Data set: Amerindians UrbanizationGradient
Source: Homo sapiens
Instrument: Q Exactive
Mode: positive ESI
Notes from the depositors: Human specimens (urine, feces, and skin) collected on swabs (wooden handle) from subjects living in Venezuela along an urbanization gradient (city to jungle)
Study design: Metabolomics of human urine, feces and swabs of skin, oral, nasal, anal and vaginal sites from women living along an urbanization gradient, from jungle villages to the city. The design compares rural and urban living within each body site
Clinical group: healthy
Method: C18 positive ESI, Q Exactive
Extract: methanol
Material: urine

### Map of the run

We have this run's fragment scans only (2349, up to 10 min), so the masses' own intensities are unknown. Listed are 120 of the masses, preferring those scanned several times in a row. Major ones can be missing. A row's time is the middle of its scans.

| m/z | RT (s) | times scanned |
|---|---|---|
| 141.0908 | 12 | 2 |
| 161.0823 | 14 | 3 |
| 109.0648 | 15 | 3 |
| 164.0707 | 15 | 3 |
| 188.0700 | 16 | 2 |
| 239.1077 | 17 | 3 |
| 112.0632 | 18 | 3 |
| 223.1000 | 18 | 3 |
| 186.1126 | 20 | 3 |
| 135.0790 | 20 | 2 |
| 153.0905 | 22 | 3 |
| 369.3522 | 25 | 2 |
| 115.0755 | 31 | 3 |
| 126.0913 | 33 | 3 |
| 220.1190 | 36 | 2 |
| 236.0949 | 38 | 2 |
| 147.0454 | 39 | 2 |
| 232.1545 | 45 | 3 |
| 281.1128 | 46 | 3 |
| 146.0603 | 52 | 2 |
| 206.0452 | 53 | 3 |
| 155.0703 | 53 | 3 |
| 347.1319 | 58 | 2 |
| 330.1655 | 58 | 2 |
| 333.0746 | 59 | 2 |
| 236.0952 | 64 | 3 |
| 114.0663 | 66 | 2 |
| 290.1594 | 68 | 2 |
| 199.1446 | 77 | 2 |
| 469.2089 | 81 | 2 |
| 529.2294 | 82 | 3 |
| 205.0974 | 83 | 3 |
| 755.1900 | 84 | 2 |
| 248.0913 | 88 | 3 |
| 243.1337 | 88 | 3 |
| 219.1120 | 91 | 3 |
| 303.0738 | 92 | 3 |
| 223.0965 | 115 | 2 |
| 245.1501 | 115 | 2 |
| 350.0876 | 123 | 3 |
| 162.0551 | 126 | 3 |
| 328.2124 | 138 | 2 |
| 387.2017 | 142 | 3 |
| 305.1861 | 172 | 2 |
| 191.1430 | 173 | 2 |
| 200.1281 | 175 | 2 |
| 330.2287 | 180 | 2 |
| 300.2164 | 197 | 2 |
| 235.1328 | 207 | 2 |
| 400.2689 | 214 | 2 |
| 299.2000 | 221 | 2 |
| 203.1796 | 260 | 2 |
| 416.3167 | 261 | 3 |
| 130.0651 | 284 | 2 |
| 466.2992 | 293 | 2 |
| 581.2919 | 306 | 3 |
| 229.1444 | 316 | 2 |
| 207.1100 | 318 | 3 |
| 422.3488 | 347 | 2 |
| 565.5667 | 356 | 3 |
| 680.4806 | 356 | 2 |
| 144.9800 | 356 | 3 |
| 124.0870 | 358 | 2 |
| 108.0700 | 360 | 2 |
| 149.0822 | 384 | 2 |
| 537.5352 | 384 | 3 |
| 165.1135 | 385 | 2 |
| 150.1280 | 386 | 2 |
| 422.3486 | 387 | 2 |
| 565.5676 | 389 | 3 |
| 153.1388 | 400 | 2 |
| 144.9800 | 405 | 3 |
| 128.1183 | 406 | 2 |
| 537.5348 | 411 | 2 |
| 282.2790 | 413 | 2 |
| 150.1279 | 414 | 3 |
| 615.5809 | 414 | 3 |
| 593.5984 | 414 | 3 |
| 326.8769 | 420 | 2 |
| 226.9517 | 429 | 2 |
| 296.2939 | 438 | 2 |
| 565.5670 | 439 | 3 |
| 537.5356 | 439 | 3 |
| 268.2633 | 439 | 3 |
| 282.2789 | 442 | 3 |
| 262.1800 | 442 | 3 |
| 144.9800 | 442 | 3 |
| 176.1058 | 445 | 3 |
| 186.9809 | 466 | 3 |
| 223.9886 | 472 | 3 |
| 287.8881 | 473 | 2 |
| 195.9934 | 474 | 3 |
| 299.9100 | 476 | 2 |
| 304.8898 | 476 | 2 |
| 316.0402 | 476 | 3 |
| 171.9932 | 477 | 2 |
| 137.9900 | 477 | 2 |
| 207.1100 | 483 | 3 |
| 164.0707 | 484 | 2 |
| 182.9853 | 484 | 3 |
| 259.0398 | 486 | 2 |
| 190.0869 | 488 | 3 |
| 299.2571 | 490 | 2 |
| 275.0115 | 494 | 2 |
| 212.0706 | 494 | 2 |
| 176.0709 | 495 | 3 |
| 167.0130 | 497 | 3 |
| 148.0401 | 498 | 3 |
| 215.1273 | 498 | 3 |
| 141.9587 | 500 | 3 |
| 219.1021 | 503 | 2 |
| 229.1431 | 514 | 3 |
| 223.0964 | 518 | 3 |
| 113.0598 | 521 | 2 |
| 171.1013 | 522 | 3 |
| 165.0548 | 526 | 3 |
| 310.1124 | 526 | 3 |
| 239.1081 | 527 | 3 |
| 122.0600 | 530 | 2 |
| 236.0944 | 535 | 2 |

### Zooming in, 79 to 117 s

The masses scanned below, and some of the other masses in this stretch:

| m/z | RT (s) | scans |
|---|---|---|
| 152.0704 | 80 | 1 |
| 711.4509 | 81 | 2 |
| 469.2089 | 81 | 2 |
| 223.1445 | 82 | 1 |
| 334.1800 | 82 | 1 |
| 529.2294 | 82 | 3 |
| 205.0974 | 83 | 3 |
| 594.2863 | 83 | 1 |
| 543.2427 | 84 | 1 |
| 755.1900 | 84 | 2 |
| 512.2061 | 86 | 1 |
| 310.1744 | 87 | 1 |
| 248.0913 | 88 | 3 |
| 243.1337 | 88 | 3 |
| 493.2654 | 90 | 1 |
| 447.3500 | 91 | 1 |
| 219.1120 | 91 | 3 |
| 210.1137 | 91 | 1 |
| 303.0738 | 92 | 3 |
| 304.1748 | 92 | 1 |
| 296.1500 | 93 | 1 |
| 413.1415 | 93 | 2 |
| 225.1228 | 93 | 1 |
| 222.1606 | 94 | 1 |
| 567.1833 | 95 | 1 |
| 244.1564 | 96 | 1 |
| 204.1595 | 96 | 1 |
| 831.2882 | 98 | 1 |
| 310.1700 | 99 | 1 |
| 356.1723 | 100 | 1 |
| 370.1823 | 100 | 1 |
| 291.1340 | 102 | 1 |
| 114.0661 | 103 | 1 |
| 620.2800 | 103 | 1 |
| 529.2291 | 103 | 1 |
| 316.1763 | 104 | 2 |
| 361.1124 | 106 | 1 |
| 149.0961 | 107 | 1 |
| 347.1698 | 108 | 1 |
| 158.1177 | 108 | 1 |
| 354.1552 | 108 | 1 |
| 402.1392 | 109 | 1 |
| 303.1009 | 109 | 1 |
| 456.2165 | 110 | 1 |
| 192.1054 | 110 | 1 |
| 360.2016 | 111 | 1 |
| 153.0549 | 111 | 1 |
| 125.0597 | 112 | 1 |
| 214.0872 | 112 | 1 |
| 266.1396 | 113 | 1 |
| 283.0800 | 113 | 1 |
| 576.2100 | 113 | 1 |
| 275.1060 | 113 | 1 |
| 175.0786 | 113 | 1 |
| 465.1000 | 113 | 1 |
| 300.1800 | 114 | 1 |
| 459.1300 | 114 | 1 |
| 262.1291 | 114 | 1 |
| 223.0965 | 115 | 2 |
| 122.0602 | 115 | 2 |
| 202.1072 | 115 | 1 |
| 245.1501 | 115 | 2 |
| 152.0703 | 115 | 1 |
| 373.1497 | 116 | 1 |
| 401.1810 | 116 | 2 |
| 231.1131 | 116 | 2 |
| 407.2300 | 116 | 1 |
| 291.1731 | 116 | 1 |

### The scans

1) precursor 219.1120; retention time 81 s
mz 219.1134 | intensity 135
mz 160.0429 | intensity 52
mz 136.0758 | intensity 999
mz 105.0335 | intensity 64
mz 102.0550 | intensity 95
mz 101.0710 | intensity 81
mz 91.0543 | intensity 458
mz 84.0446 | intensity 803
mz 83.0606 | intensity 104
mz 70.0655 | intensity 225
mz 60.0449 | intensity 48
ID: C12H15N2O2+; most likely C12H14N2O2 as [M+H]+. No structure assigned. Confidence 0.85.
Assigned peaks:
- 219.1134 precursor
- 136.0758 C8H10NO+
- 105.0335 C7H5O+
- 102.0550 C4H8NO2+
- 101.0710 C4H9N2O+
- 91.0543 C7H7+
- 84.0446 C4H6NO+
- 83.0606 C4H7N2+
- 70.0655 C4H8N+
- 60.0449 C2H6NO+

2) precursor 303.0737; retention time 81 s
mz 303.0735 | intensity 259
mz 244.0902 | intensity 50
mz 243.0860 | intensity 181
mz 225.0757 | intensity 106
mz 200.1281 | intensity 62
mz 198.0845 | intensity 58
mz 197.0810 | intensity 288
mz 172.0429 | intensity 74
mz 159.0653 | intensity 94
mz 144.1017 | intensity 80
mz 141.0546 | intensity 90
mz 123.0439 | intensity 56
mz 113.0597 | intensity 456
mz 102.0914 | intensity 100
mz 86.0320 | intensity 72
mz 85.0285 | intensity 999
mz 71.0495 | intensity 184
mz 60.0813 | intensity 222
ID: Likely Phenylacetylglutamine, NC(=O)CCC(NC(=O)Cc1ccccc1)C(=O)O (C13H16N2O4, [M+K]+). This ion alone may not settle the call. Confidence 0.82.
Assigned peaks:
- 303.0735 precursor
- 197.0810 C10H13O4+
- 159.0653 C7H11O4+
- 144.1017 C7H14NO2+
- 141.0546 C7H9O3+
- 123.0439 C7H7O2+
- 113.0597 C6H9O2+
- 102.0914 C5H12NO+
- 85.0285 C4H5O2+
- 71.0495 C4H7O+
- 60.0813 C3H10N+

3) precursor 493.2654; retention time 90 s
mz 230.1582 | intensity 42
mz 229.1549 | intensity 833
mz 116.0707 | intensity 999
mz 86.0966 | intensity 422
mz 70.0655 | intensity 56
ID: Tentative composition C24H37N4O7+. Confidence 0.66.
Assigned peaks:
- 229.1549 C11H21N2O3+
- 116.0707 C5H10NO2+
- 86.0966 C5H12N+
- 70.0655 C4H8N+

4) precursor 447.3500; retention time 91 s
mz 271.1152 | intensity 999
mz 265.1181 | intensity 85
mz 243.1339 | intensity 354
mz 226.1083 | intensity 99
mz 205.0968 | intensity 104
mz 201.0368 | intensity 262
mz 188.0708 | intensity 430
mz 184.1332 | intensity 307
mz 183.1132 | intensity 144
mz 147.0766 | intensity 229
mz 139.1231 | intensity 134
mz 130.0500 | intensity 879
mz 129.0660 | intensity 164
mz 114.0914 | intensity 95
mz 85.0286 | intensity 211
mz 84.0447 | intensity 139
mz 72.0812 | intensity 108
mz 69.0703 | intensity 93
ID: Small ions: 147.0766 C5H11N2O3+, 139.1231 C8H15N2+, 130.0500 C5H8NO3+, 129.0660 C5H9N2O2+, 114.0914 C6H12NO+, 85.0286 C4H5O2+, 84.0447 C4H6NO+, 72.0812 C4H10N+, 69.0703 C5H9+. No formula scored well. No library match.

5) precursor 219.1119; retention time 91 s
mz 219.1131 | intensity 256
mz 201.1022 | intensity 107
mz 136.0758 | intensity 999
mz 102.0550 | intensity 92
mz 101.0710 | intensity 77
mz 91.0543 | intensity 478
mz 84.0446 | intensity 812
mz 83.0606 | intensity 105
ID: C12H15N2O2+; most likely C12H14N2O2 as [M+H]+. No structure assigned. Confidence 0.86.
Assigned peaks:
- 219.1131 precursor
- 201.1022 C12H13N2O+
- 136.0758 C8H10NO+
- 102.0550 C4H8NO2+
- 101.0710 C4H9N2O+
- 91.0543 C7H7+
- 84.0446 C4H6NO+
- 83.0606 C4H7N2+

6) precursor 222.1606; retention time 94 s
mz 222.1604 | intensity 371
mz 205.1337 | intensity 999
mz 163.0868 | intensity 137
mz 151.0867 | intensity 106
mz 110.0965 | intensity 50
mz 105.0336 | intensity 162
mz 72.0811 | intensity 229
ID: C12H20N3O+; most likely C12H19N3O as [M+H]+. No structure assigned. Confidence 0.75.
Assigned peaks:
- 222.1604 precursor
- 205.1337 C12H17N2O+
- 163.0868 C9H11N2O+
- 151.0867 C8H11N2O+
- 110.0965 C7H12N+
- 105.0336 C7H5O+
- 72.0811 C4H10N+

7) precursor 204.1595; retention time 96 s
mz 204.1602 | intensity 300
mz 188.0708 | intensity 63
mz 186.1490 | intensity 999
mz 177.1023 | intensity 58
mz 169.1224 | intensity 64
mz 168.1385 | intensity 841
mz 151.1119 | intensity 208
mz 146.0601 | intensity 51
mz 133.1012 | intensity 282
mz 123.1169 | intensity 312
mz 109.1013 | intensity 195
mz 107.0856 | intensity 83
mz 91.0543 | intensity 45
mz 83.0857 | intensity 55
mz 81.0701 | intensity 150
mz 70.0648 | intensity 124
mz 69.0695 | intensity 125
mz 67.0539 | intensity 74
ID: C10H22NO3+; most likely C10H21NO3 as [M+H]+. No structure assigned. Confidence 0.98.
Ranked candidates for C10H21NO3 [M+H]+:
- NCC(O)CCCCCCCC(=O)O (in silico): 7%
- something else: 93%
Assigned peaks:
- 204.1602 precursor
- 186.1490 C10H20NO2+
- 169.1224 C10H17O2+
- 168.1385 C10H18NO+
- 151.1119 C10H15O+
- 133.1012 C10H13+
- 123.1169 C9H15+
- 109.1013 C8H13+
- 107.0856 C8H11+
- 91.0543 C7H7+
- 83.0857 C6H11+
- 81.0701 C6H9+
- 70.0648 C4H8N+
- 69.0695 C5H9+
- 67.0539 C5H7+

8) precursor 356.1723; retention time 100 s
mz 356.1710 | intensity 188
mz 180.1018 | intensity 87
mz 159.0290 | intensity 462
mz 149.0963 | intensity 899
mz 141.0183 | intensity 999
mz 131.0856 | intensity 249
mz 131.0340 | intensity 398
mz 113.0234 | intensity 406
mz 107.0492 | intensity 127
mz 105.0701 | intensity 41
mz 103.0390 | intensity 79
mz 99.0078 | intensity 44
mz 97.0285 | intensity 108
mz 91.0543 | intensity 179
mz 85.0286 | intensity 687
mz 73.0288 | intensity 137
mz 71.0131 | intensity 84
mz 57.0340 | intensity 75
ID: C17H26NO7+; most likely C17H22O7 as [M+NH4]+. No structure assigned. Confidence 0.80.
Assigned peaks:
- 356.1710 precursor
- 180.1018 C10H14NO2+
- 159.0290 C6H7O5+
- 149.0963 C10H13O+
- 141.0183 C6H5O4+
- 131.0856 C10H11+
- 131.0340 C5H7O4+
- 113.0234 C5H5O3+
- 107.0492 C7H7O+
- 105.0701 C8H9+
- 103.0390 C4H7O3+
- 99.0078 C4H3O3+
- 97.0285 C5H5O2+
- 91.0543 C7H7+
- 85.0286 C4H5O2+
- 73.0288 C3H5O2+
- 71.0131 C3H3O2+
- 57.0340 C3H5O+

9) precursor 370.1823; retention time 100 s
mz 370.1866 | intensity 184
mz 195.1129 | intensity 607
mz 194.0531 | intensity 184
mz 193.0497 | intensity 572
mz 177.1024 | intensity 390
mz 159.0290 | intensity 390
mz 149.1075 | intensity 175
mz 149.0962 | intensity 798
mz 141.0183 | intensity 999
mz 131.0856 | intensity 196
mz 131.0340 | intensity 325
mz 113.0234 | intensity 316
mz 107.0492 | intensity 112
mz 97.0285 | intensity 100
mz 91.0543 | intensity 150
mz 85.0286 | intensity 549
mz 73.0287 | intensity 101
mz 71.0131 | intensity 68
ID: Small ions: 149.1075 C9H13N2+, 149.0962 C10H13O+, 131.0856 C10H11+, 113.0234 C5H5O3+, 107.0492 C7H7O+, 97.0285 C5H5O2+, 91.0543 C7H7+, 85.0286 C4H5O2+, 73.0287 C3H5O2+, 71.0131 C3H3O2+. Commonly read as 91.0543 (benzyl or tropylium), though other structures fit. No formula scored well. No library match.

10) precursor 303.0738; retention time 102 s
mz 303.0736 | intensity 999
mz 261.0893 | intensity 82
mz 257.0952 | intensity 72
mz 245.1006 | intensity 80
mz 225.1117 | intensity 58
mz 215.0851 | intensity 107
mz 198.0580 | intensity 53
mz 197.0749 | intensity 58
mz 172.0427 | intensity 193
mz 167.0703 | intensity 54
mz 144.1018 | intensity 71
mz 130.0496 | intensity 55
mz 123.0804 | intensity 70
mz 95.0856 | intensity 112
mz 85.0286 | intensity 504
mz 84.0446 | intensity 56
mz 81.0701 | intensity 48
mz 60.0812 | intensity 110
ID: Likely Phenylacetylglutamine, NC(=O)CCC(NC(=O)Cc1ccccc1)C(=O)O (C13H16N2O4, [M+K]+). Confidence 0.85. Class: Carboxylic acids and derivatives. This ion alone may not settle the call.
Assigned peaks:
- 303.0736 precursor
- 167.0703 C9H11O3+
- 144.1018 C7H14NO2+
- 130.0496 C5H8NO3+ from *C(CCC(N)=O)C(=O)O
- 123.0804 C8H11O+
- 95.0856 C7H11+
- 85.0286 C4H5O2+
- 84.0446 C4H6NO+
- 81.0701 C6H9+
- 60.0812 C3H10N+

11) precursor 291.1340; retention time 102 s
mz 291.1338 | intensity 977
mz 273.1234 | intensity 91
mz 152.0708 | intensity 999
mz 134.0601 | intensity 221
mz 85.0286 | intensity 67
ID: The ion is C15H19N2O4+. Confidence 0.93.
Assigned peaks:
- 291.1338 precursor
- 273.1234 C15H17N2O3+
- 152.0708 C8H10NO2+
- 134.0601 C8H8NO+
- 85.0286 C4H5O2+

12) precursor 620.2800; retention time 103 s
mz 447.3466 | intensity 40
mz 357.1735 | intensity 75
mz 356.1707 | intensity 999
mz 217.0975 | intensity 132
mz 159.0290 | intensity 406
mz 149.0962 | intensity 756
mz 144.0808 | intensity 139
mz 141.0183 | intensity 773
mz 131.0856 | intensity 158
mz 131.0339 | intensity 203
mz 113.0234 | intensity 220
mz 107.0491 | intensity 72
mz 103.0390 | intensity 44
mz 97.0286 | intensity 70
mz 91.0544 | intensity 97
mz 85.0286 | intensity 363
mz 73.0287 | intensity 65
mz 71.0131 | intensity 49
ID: Small ions: 149.0962 C10H13O+, 144.0808 C10H10N+, 131.0856 C10H11+, 113.0234 C5H5O3+, 107.0491 C7H7O+, 97.0286 C5H5O2+, 91.0544 C7H7+, 85.0286 C4H5O2+, 73.0287 C3H5O2+. No formula scored well. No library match.

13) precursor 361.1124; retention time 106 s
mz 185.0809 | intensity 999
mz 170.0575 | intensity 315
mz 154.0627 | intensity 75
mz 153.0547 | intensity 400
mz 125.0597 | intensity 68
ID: C15H21O10+; most likely C15H20O10 as [M+H]+. No structure assigned. Confidence 0.97. Class: Organooxygen compounds.
Assigned peaks:
- 185.0809 C9H13O4+
- 170.0575 C8H10O4+•
- 153.0547 C8H9O3+
- 125.0597 C7H9O2+

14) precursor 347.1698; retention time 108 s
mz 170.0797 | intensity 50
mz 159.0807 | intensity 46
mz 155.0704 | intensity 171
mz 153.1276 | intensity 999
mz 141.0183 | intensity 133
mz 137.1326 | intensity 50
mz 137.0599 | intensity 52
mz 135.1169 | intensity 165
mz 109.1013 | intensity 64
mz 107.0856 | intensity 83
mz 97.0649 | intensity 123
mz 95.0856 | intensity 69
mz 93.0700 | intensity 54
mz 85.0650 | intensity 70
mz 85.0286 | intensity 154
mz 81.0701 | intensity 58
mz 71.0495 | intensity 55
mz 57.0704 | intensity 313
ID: The ion is C16H27O8+. Confidence 0.99.
Assigned peaks:
- 159.0807 C11H11O+
- 155.0704 C8H11O3+
- 153.1276 C10H17O+
- 141.0183 C6H5O4+
- 137.1326 C10H17+
- 137.0599 C8H9O2+
- 135.1169 C10H15+
- 109.1013 C8H13+
- 107.0856 C8H11+
- 97.0649 C6H9O+
- 95.0856 C7H11+
- 93.0700 C7H9+
- 85.0650 C5H9O+
- 85.0286 C4H5O2+
- 81.0701 C6H9+
- 71.0495 C4H7O+
- 57.0704 C4H9+

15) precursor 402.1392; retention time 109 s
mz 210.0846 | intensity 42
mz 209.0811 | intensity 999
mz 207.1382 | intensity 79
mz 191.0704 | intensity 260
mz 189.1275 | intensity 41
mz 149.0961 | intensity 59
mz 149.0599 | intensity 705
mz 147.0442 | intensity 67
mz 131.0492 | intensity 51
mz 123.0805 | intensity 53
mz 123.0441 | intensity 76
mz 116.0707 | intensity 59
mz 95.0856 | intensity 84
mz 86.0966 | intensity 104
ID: The ion is C17H24NO10+. Confidence 1.00.
Assigned peaks:
- 209.0811 C11H13O4+
- 207.1382 C13H19O2+
- 191.0704 C11H11O3+
- 189.1275 C13H17O+
- 149.0961 C10H13O+
- 149.0599 C9H9O2+
- 147.0442 C9H7O2+
- 131.0492 C9H7O+
- 123.0805 C8H11O+
- 123.0441 C7H7O2+
- 95.0856 C7H11+

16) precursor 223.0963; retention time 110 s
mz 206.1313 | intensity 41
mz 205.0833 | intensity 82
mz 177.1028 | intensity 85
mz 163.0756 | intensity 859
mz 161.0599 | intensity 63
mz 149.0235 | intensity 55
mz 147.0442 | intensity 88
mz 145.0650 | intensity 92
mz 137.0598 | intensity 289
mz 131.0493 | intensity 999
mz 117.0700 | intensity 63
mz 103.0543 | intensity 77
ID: The ion is C12H15O4+. Confidence 1.00.
Assigned peaks:
- 163.0756 C10H11O2+
- 161.0599 C10H9O2+
- 149.0235 C8H5O3+
- 147.0442 C9H7O2+
- 145.0650 C10H9O+
- 137.0598 C8H9O2+
- 131.0493 C9H7O+
- 117.0700 C9H9+
- 103.0543 C8H7+

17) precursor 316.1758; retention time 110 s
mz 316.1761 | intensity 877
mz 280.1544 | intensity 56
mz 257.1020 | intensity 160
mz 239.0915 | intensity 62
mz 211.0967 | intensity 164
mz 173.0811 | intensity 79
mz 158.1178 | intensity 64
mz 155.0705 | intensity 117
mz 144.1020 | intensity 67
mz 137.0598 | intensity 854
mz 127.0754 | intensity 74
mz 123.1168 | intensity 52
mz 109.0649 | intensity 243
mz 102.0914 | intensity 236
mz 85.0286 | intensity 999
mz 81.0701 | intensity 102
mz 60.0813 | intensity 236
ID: Lipid: CAR 8:2;O2 (C15H25NO6, [M+H]+).
Assigned peaks:
- 316.1761 precursor
- 280.1544 C15H22NO4+
- 257.1020 C12H17O6+
- 239.0915 C12H15O5+
- 211.0967 C11H15O4+
- 173.0811 C8H13O4+
- 158.1178 C8H16NO2+
- 155.0705 C8H11O3+
- 144.1020 C7H14NO2+
- 137.0598 C8H9O2+
- 127.0754 C7H11O2+
- 123.1168 C9H15+
- 109.0649 C7H9O+
- 102.0914 C5H12NO+
- 85.0286 C4H5O2+
- 81.0701 C6H9+
- 60.0813 C3H10N+

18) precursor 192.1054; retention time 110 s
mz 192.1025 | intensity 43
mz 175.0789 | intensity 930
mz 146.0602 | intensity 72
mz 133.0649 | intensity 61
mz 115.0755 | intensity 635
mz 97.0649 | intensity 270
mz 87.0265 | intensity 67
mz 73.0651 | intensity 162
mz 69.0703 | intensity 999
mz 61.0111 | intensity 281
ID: The ion is C8H18NO2S+. Confidence 1.00.
Assigned peaks:
- 175.0789 C8H15O2S+
- 115.0755 C6H11O2+
- 97.0649 C6H9O+
- 87.0265 C4H7S+
- 73.0651 C4H9O+
- 69.0703 C5H9+
- 61.0111 C2H5S+

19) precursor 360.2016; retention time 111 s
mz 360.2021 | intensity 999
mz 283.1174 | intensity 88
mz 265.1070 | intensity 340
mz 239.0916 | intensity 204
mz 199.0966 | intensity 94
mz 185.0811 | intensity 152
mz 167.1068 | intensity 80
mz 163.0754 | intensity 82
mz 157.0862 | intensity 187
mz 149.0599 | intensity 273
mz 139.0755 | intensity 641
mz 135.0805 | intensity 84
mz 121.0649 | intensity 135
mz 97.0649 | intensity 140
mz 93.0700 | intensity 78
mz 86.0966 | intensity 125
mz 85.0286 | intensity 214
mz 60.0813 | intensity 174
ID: C17H30NO7+; most likely C17H29NO7 as [M+H]+. No structure assigned. Confidence 0.91. Class: Fatty Acyls.
Assigned peaks:
- 360.2021 precursor
- 283.1174 C14H19O6+
- 265.1070 C14H17O5+
- 199.0966 C10H15O4+
- 185.0811 C9H13O4+
- 167.1068 C10H15O2+
- 163.0754 C10H11O2+
- 157.0862 C8H13O3+
- 149.0599 C9H9O2+
- 139.0755 C8H11O2+
- 135.0805 C9H11O+
- 121.0649 C8H9O+
- 97.0649 C6H9O+
- 93.0700 C7H9+
- 86.0966 C5H12N+
- 85.0286 C4H5O2+
- 60.0813 C3H10N+

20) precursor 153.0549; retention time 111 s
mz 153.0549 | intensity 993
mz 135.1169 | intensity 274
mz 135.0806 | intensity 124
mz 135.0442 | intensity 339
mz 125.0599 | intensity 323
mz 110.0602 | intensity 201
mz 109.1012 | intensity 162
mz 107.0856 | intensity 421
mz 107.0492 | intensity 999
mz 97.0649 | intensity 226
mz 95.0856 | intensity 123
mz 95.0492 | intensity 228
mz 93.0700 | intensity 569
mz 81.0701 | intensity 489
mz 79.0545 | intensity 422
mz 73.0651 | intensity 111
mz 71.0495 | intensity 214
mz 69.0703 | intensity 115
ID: The ion is C8H9O3+. Confidence 1.00.
Assigned peaks:
- 153.0549 precursor
- 135.0442 C8H7O2+
- 125.0599 C7H9O2+
- 107.0492 C7H7O+
- 97.0649 C6H9O+
- 95.0492 C6H7O+
- 81.0701 C6H9+
- 79.0545 C6H7+
- 71.0495 C4H7O+
- 69.0703 C5H9+

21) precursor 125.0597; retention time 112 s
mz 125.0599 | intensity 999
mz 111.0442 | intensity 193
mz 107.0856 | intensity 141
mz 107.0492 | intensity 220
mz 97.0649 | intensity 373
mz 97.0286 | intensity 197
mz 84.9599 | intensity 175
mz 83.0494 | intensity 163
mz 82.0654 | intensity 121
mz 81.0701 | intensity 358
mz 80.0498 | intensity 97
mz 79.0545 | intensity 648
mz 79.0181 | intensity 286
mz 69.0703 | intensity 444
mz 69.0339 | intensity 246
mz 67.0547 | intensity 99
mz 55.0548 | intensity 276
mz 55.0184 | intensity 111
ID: The ion is C7H9O2+. Confidence 1.00.
Assigned peaks:
- 125.0599 precursor
- 111.0442 C6H7O2+
- 107.0492 C7H7O+
- 97.0649 C6H9O+
- 97.0286 C5H5O2+
- 83.0494 C5H7O+
- 81.0701 C6H9+
- 79.0545 C6H7+
- 79.0181 C5H3O+
- 69.0703 C5H9+
- 69.0339 C4H5O+
- 67.0547 C5H7+
- 55.0548 C4H7+
- 55.0184 C3H3O+

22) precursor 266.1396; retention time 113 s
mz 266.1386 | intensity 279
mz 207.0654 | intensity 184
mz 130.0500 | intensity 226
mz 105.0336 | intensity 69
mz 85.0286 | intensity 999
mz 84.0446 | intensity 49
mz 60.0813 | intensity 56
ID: C14H20NO4, [M]+: Benzoyl-carnitine or an isomer (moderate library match). C(=O)(OC(CC(=O)O)C[N+](C)(C)C)c1ccccc1. Class: Benzene and substituted derivatives.
Assigned peaks:
- 266.1386 precursor
- 207.0654 C11H11O4+
- 105.0336 C7H5O+
- 85.0286 C4H5O2+
- 60.0813 C3H10N+

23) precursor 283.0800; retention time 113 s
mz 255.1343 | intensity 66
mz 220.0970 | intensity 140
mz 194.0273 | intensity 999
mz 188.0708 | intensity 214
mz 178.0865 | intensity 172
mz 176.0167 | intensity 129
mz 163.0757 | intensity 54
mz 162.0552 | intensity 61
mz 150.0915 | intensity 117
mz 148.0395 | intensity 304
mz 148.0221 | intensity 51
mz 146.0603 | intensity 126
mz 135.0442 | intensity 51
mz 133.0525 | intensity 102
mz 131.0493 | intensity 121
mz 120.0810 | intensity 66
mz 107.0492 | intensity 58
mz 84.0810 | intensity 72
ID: Small ions: 120.0810 C8H10N+, 107.0492 C7H7O+. No formula scored well. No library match.

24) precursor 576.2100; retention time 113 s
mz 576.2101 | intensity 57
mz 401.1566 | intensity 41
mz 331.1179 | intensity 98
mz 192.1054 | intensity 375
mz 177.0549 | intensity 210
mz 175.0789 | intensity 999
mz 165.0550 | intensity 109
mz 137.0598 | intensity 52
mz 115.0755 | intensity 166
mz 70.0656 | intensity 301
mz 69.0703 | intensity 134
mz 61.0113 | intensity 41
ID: Small ions: 115.0755 C6H11O2+, 70.0656 C4H8N+, 69.0703 C5H9+. Commonly read as 70.0656 (proline immonium), though other structures fit. No formula scored well. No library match.

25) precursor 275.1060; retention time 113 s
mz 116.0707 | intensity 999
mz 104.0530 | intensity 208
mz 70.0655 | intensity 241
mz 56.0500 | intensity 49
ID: C11H19N2O4S+; most likely C11H18N2O4S as [M+H]+. No structure assigned. Confidence 1.00. Class: Carboxylic acids and derivatives.
Ranked candidates for C11H18N2O4S [M+H]+:
- CSCCC(NC=O)C(=O)N1CCCC1C(=O)O (in silico): 23%
- something else: 77%
Assigned peaks:
- 116.0707 C5H10NO2+
- 104.0530 C4H10NS+
- 70.0655 C4H8N+
- 56.0500 C3H6N+

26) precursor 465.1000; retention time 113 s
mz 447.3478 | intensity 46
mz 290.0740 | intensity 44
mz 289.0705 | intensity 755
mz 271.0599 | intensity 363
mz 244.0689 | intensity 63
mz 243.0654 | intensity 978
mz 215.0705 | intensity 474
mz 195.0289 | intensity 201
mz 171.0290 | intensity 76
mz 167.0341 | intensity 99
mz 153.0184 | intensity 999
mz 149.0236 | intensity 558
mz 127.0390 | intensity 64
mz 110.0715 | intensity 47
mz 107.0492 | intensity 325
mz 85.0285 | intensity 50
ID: The ion is C21H21O12+. Confidence 1.00.
Assigned peaks:
- 289.0705 C15H13O6+
- 271.0599 C15H11O5+
- 243.0654 C14H11O4+
- 215.0705 C13H11O3+
- 195.0289 C9H7O5+
- 171.0290 C7H7O5+
- 167.0341 C8H7O4+
- 153.0184 C7H5O4+
- 149.0236 C8H5O3+
- 127.0390 C6H7O3+
- 107.0492 C7H7O+
- 85.0285 C4H5O2+

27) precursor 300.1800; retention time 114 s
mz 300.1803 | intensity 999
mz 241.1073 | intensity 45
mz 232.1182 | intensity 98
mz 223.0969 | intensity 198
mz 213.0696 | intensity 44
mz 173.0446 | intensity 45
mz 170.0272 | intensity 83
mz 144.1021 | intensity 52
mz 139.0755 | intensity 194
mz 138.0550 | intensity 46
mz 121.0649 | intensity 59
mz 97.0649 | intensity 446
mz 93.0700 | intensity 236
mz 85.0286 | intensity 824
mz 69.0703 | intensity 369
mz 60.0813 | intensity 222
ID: Fragments are those of a acylcarnitine. Mass fits CAR 8:2;O, C15H25NO5, as [M+H]+. Only the carbons, unsaturation and extra oxygens of the chain are known.
Assigned peaks:
- 300.1803 precursor
- 241.1073 C12H17O5+
- 232.1182 C10H18NO5+
- 223.0969 C12H15O4+
- 173.0446 C7H9O5+
- 144.1021 C7H14NO2+
- 139.0755 C8H11O2+
- 138.0550 C7H8NO2+
- 121.0649 C8H9O+
- 97.0649 C6H9O+
- 93.0700 C7H9+
- 85.0286 C4H5O2+
- 69.0703 C5H9+
- 60.0813 C3H10N+

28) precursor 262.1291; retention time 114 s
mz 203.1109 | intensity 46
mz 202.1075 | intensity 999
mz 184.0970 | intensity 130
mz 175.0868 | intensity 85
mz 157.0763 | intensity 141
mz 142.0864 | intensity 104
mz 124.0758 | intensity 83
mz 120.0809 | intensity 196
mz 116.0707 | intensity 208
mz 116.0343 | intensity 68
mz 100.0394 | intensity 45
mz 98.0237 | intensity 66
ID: C11H20NO6+; most likely C11H19NO6 as [M+H]+. No structure assigned. Confidence 0.98. Class: Carboxylic acids and derivatives.
Ranked candidates for C11H19NO6 [M+H]+:
- CC(=O)OCC(C)(C)C(O)C(=O)NCCC(=O)O (in silico): 12%
- CC(=O)OC(=O)CCNC(=O)C(O)C(C)(C)CO: 5%
- something else: 83%
Assigned peaks:
- 202.1075 C9H16NO4+
- 184.0970 C9H14NO3+
- 142.0864 C7H12NO2+
- 124.0758 C7H10NO+
- 120.0809 C8H10N+
- 116.0707 C5H10NO2+
- 116.0343 C4H6NO3+
- 100.0394 C4H6NO2+
- 98.0237 C4H4NO2+

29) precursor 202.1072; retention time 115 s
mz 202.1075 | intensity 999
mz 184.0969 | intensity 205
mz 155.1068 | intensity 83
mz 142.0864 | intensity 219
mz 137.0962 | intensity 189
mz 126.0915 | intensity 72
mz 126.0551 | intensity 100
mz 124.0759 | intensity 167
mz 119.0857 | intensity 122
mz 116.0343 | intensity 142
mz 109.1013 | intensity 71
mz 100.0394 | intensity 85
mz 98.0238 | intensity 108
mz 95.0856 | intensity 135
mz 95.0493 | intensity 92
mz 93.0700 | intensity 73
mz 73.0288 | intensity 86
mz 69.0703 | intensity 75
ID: The ion is C9H16NO4+. Confidence 1.00.
Assigned peaks:
- 202.1075 precursor
- 184.0969 C9H14NO3+
- 142.0864 C7H12NO2+
- 126.0915 C7H12NO+
- 126.0551 C6H8NO2+
- 124.0759 C7H10NO+
- 116.0343 C4H6NO3+
- 109.1013 C8H13+
- 100.0394 C4H6NO2+
- 98.0238 C4H4NO2+
- 95.0856 C7H11+
- 95.0493 C6H7O+
- 93.0700 C7H9+
- 73.0288 C3H5O2+
- 69.0703 C5H9+

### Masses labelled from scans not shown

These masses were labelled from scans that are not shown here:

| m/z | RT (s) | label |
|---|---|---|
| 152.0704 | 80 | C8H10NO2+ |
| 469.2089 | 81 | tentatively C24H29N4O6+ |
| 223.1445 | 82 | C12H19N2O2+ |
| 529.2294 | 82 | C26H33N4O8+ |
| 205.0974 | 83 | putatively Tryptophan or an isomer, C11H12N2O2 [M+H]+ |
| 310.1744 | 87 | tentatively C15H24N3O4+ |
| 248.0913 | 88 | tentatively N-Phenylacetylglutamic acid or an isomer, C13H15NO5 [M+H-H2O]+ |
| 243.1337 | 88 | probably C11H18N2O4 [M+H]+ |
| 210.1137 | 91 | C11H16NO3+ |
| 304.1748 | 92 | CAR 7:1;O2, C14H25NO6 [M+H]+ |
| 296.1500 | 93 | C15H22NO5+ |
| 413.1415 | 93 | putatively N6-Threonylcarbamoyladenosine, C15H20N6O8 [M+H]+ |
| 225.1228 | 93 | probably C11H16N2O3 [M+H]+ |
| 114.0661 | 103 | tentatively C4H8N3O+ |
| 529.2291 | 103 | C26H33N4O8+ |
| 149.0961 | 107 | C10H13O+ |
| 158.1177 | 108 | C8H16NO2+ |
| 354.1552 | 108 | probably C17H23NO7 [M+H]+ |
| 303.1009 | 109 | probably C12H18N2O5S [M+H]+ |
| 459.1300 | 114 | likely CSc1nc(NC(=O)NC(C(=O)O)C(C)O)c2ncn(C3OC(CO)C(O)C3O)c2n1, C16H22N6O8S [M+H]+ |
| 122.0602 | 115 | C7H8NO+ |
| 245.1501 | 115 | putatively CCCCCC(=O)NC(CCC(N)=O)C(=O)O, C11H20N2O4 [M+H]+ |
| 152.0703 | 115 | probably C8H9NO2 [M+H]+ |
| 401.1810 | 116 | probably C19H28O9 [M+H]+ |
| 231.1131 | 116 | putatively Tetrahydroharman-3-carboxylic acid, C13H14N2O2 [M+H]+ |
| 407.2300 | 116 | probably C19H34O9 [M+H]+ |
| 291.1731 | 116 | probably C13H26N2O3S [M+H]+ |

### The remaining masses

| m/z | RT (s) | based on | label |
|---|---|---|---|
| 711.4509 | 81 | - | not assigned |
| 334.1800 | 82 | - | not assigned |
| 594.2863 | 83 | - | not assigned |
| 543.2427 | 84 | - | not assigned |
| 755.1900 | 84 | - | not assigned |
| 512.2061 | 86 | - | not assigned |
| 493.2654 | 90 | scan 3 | tentatively C24H37N4O7+ |
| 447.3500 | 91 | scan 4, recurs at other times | not assigned (perhaps background, or a peak's tail) |
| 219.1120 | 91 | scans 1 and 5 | probably C12H14N2O2 [M+H]+ |
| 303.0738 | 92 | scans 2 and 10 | likely Phenylacetylglutamine, C13H16N2O4 [M+K]+ |
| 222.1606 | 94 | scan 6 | probably C12H19N3O [M+H]+ |
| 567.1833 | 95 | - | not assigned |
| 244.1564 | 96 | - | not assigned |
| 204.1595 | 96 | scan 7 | probably C10H21NO3 [M+H]+ |
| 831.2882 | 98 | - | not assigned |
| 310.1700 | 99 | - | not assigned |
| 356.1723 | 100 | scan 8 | probably C17H22O7 [M+NH4]+ |
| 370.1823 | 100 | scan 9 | not assigned |
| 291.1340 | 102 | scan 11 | C15H19N2O4+ |
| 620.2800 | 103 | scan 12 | not assigned |
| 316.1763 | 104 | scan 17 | CAR 8:2;O2, C15H25NO6 [M+H]+ |
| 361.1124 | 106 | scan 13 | probably C15H20O10 [M+H]+ |
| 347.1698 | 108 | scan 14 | C16H27O8+ |
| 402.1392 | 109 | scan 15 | C17H24NO10+ |
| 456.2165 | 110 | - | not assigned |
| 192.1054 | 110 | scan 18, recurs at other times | C8H18NO2S+ (perhaps background, or a peak's tail) |
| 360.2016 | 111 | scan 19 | probably C17H29NO7 [M+H]+ |
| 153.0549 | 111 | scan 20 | C8H9O3+ |
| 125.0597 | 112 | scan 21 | C7H9O2+ |
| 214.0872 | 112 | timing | probably [M+H-NH3]+ of the molecule that gives 231.1131 (putatively Tetrahydroharman-3-carboxylic acid) |
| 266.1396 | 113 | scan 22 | tentatively Benzoyl-carnitine or an isomer, C14H20NO4 [M]+ |
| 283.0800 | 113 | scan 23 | not assigned |
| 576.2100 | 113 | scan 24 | not assigned |
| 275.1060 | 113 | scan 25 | probably C11H18N2O4S [M+H]+ |
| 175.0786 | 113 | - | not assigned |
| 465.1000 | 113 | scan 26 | C21H21O12+ |
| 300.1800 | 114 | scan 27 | CAR 8:2;O, C15H25NO5 [M+H]+ |
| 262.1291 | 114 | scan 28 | probably C11H19NO6 [M+H]+ |
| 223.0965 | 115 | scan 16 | C12H15O4+ |
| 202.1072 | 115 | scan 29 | C9H16NO4+ |
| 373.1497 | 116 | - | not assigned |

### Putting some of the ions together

- At 116 s, 2 masses probably come from one molecule, putatively Tetrahydroharman-3-carboxylic acid (C13H14N2O2): 231.1131 [M+H]+ and 214.0872 [M+H-NH3]+.